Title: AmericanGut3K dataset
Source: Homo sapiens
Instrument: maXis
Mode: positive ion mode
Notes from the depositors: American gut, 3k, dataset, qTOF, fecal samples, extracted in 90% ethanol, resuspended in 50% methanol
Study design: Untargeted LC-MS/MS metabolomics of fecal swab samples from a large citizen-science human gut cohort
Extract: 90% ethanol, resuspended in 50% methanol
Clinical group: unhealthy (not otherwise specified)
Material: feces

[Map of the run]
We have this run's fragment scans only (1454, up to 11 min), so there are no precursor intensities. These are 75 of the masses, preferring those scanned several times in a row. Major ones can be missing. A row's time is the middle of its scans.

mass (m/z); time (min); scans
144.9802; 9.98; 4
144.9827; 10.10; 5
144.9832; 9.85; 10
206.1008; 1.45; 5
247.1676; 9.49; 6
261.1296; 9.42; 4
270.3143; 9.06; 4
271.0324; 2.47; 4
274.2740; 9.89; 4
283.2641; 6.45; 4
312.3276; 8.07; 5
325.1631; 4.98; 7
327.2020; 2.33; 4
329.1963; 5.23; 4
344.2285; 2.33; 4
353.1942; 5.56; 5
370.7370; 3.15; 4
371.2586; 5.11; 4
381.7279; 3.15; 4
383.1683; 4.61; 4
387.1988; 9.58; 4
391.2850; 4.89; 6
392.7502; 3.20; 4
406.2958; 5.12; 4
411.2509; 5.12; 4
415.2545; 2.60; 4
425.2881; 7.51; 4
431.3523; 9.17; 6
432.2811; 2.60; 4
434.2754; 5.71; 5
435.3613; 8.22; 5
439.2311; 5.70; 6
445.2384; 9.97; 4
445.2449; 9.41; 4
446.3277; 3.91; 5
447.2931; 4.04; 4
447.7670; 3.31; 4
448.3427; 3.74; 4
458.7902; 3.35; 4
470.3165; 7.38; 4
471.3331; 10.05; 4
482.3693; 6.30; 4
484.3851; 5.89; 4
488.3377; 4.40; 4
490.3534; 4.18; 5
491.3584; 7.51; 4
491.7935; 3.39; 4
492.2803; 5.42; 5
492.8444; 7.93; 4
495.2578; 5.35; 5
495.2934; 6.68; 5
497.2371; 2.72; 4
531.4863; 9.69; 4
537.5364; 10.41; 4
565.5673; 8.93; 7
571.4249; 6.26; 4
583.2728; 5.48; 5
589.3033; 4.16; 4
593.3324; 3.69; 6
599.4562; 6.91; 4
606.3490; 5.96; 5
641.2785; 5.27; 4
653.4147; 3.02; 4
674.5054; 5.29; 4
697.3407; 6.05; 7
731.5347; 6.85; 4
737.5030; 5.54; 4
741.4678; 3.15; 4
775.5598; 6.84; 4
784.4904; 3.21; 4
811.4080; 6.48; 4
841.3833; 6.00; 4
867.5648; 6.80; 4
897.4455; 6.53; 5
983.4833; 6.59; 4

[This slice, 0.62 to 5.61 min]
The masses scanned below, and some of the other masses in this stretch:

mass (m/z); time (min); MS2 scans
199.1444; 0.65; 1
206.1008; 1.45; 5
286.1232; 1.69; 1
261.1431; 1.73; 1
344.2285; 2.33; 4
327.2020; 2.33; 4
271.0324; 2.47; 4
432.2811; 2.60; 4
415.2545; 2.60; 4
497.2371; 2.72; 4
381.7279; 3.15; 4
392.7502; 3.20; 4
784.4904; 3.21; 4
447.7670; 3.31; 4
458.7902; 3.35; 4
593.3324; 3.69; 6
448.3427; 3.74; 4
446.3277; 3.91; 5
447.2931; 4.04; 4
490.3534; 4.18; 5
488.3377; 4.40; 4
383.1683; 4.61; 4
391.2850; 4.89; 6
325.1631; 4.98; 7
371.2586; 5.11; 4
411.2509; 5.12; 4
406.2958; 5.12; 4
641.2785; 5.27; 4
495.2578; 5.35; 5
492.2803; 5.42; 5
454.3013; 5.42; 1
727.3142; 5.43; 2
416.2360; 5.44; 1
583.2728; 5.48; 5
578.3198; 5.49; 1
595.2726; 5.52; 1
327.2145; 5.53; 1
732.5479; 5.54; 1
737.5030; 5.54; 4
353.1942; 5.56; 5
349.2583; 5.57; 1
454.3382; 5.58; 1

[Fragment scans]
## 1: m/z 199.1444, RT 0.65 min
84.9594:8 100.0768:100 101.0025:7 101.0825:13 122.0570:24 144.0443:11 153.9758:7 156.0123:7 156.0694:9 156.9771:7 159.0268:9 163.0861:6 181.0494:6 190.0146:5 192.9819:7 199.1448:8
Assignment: Ion formula probably C10H19N2O2+.

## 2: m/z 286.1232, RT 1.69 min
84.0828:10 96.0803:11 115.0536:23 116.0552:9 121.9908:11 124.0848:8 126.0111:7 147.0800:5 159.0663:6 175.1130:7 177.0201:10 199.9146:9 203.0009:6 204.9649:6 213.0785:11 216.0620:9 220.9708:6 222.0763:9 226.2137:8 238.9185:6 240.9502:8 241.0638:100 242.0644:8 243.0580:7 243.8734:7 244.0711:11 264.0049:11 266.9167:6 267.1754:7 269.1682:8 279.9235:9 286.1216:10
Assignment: Precursor loses C2H7N to 241.0638. By mass alone: 115.0536 C9H7+, 96.0803 C6H10N+. Candidate ion formulas, none certain: C20H16NO+, score 0.18.

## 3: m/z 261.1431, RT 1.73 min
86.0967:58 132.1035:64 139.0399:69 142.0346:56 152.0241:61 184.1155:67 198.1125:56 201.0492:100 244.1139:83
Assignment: Ion formula probably C11H21N2O5+.

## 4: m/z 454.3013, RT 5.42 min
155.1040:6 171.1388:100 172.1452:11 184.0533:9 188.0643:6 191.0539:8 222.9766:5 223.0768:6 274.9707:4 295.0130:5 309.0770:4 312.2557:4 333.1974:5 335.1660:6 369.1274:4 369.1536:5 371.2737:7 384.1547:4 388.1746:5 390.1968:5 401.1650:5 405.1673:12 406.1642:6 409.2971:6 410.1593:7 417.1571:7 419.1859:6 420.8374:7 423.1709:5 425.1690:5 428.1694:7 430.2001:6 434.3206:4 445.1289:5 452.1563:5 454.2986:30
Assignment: The ion is C21H44NO9+. A better scan would help confirm this.

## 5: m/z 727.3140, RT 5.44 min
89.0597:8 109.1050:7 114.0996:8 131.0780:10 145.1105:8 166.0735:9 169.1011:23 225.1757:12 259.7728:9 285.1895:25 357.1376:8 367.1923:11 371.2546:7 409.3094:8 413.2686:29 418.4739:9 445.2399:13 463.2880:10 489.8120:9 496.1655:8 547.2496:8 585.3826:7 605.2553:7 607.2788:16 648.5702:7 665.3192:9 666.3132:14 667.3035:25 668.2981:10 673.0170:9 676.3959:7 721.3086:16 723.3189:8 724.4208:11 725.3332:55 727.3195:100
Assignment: Precursor loses C6H12O6 to 547.2496. By mass alone: 169.1011 C13H13+, 89.0597 C4H9O2+.

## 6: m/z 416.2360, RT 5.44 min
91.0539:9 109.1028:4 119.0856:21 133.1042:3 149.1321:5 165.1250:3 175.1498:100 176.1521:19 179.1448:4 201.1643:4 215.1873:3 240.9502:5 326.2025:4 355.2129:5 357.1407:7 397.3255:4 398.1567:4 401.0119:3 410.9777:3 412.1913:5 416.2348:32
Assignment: Ion formula probably C23H34N3O2S+. A better scan would help confirm this.

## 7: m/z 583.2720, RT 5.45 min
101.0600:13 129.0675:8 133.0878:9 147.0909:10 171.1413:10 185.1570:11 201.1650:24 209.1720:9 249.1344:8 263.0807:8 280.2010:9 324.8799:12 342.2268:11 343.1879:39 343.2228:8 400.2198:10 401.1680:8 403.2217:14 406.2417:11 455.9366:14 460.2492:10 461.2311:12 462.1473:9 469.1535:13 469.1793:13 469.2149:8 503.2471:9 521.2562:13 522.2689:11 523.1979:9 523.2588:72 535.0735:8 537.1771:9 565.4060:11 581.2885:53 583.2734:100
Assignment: Ion formula probably C27H44NaO12+. A better scan would help confirm this.

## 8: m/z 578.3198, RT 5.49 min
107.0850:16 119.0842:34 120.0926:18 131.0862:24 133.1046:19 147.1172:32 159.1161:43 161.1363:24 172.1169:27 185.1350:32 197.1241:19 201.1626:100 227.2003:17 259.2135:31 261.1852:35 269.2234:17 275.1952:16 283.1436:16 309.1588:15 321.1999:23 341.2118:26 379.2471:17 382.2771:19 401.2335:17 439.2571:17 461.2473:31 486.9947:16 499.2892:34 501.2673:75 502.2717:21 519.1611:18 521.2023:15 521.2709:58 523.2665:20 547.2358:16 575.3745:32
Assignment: Ion formula probably C27H48NO12+. A better scan would help confirm this. Estimated probability 0.83.
Peaks:
  501.2673: C25H41O10+
  499.2892: C26H43O9+
  439.2571: C23H37NO7+•
  401.2335: C24H33O5+
  382.2771: C18H40NO7+
  379.2471: C22H35O5+
  261.1852: C17H25O2+
  227.2003: C14H27O2+
  201.1626: C15H21+
  159.1161: C12H15+
  147.1172: C11H15+
  131.0862: C10H11+
  120.0926: C9H12+•
  107.0850: C8H11+

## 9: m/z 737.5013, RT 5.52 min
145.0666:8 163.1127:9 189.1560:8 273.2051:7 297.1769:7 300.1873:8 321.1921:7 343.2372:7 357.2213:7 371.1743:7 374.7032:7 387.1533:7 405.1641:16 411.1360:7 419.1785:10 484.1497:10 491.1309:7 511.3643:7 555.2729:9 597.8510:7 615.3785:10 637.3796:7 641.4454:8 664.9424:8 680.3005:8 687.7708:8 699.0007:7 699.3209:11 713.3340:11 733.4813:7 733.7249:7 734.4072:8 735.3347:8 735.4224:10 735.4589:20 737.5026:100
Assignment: The ion is C36H74NaO13+. This ion alone may not settle the call.

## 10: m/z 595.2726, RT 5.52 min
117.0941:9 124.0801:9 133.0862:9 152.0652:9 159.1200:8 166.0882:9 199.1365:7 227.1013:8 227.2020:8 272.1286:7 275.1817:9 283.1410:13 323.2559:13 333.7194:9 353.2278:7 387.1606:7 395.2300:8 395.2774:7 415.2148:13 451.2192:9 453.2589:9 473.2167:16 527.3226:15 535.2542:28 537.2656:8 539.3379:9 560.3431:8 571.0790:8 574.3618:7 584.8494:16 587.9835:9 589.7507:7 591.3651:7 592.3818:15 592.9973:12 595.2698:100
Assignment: Ion formula probably C28H44NaO12+. A better scan would help confirm this.

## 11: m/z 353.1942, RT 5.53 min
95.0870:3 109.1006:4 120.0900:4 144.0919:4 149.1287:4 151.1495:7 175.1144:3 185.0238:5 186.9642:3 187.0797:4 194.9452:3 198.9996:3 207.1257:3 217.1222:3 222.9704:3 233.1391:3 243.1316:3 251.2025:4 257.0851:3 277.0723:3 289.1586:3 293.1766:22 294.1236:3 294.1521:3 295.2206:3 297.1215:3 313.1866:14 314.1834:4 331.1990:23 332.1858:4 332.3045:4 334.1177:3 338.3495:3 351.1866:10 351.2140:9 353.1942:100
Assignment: Ion formula probably C17H30NaO6+. A better scan would help confirm this.

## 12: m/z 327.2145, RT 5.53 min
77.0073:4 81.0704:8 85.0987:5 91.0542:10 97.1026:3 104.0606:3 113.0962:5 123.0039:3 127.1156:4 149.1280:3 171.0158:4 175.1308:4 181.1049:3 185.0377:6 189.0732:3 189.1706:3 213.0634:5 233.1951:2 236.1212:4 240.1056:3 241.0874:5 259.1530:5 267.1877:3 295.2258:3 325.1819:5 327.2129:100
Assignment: The ion is C16H32NaO5+. This ion alone may not settle the call.

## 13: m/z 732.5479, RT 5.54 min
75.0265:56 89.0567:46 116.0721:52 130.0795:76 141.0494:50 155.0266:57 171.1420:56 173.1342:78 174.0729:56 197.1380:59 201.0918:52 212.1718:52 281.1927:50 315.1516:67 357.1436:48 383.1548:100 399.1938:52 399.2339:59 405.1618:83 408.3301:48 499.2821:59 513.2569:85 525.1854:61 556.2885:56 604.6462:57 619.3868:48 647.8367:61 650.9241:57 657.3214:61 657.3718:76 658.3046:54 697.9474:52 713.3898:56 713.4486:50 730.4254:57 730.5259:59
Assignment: Ion formula probably C36H78NO13+. A better scan would help confirm this. Some main peaks are unassigned, so the spectrum may be mixed.

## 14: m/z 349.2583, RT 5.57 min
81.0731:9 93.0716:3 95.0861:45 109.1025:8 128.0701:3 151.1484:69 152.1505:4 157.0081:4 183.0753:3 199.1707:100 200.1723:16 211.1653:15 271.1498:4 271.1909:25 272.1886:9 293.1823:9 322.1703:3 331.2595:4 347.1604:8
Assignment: By mass alone: 151.1484 C11H19+, 95.0861 C7H11+.

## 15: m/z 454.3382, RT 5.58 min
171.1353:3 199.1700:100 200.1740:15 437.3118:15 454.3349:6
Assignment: Likely CCCCCCCCCC(=O)OCCOCCOCCOCCOCCOCCO (C22H44O8, [M+NH4]+). Estimated probability 0.77. Class: Fatty Acyls.
Structure candidates for C22H44O8 [M+NH4]+, most likely first:
  CCCCCCCCCC(=O)OCCOCCOCCOCCOCCOCCO, p=0.77
  other, p=0.23
Peaks:
  454.3349: C22H48NO8+ precursor
  437.3118: C22H45O8+
  199.1700: C12H23O2+

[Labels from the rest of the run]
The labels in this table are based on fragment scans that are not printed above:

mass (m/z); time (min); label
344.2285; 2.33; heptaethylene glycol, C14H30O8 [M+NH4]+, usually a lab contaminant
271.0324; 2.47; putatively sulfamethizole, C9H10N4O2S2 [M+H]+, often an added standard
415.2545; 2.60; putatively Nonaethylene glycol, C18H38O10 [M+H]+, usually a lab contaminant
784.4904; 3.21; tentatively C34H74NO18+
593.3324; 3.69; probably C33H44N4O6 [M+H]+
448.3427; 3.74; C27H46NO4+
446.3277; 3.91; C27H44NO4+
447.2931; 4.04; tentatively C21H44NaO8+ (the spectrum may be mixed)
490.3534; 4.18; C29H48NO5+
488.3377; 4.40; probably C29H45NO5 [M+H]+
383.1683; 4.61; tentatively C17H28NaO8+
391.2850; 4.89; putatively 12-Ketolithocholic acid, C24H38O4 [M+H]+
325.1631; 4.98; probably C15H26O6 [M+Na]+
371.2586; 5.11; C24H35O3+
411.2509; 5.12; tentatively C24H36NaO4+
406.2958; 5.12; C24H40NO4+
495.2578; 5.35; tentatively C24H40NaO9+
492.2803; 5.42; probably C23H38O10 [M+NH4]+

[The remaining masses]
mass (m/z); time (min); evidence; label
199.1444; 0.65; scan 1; tentatively C10H19N2O2+
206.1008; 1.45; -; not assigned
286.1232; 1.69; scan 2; not assigned
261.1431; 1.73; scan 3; tentatively C11H21N2O5+
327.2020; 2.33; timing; probably [M+H]+ of the molecule that gives 344.2285 (heptaethylene glycol), usually a lab contaminant
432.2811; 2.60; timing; probably [M+NH4]+ of the molecule that gives 415.2545 (putatively Nonaethylene glycol), usually a lab contaminant
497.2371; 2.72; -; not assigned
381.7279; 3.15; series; likely a PEG-type polymer or detergent, in a series 44.026 Da apart in neutral mass
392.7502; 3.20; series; likely a PEG-type polymer or detergent, in a series 44.026 Da apart in neutral mass
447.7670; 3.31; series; likely a PEG-type polymer or detergent, in a series 44.026 Da apart in neutral mass
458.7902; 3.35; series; likely a PEG-type polymer or detergent, in a series 44.026 Da apart in neutral mass
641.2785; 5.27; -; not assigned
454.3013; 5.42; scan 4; probably C21H44NO9+
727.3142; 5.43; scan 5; not assigned
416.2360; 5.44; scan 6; tentatively C23H34N3O2S+
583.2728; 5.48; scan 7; tentatively C27H44NaO12+
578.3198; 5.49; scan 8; tentatively C27H48NO12+
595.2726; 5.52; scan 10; tentatively C28H44NaO12+
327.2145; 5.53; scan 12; probably C16H32NaO5+
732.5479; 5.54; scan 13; tentatively C36H78NO13+ (the spectrum may be mixed)
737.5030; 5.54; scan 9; probably C36H74NaO13+
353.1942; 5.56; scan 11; tentatively C17H30NaO6+
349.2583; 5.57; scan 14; not assigned
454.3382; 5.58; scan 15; likely CCCCCCCCCC(=O)OCCOCCOCCOCCOCCOCCO, C22H44O8 [M+NH4]+, usually a lab contaminant

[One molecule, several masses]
- At 2.33 min, 2 masses probably come from one molecule, heptaethylene glycol (C14H30O8), usually a lab contaminant: 344.2285 [M+NH4]+ and 327.2020 [M+H]+.
- At 2.60 min, 2 masses probably come from one molecule, putatively Nonaethylene glycol (C18H38O10), usually a lab contaminant: 415.2545 [M+H]+ and 432.2811 [M+NH4]+.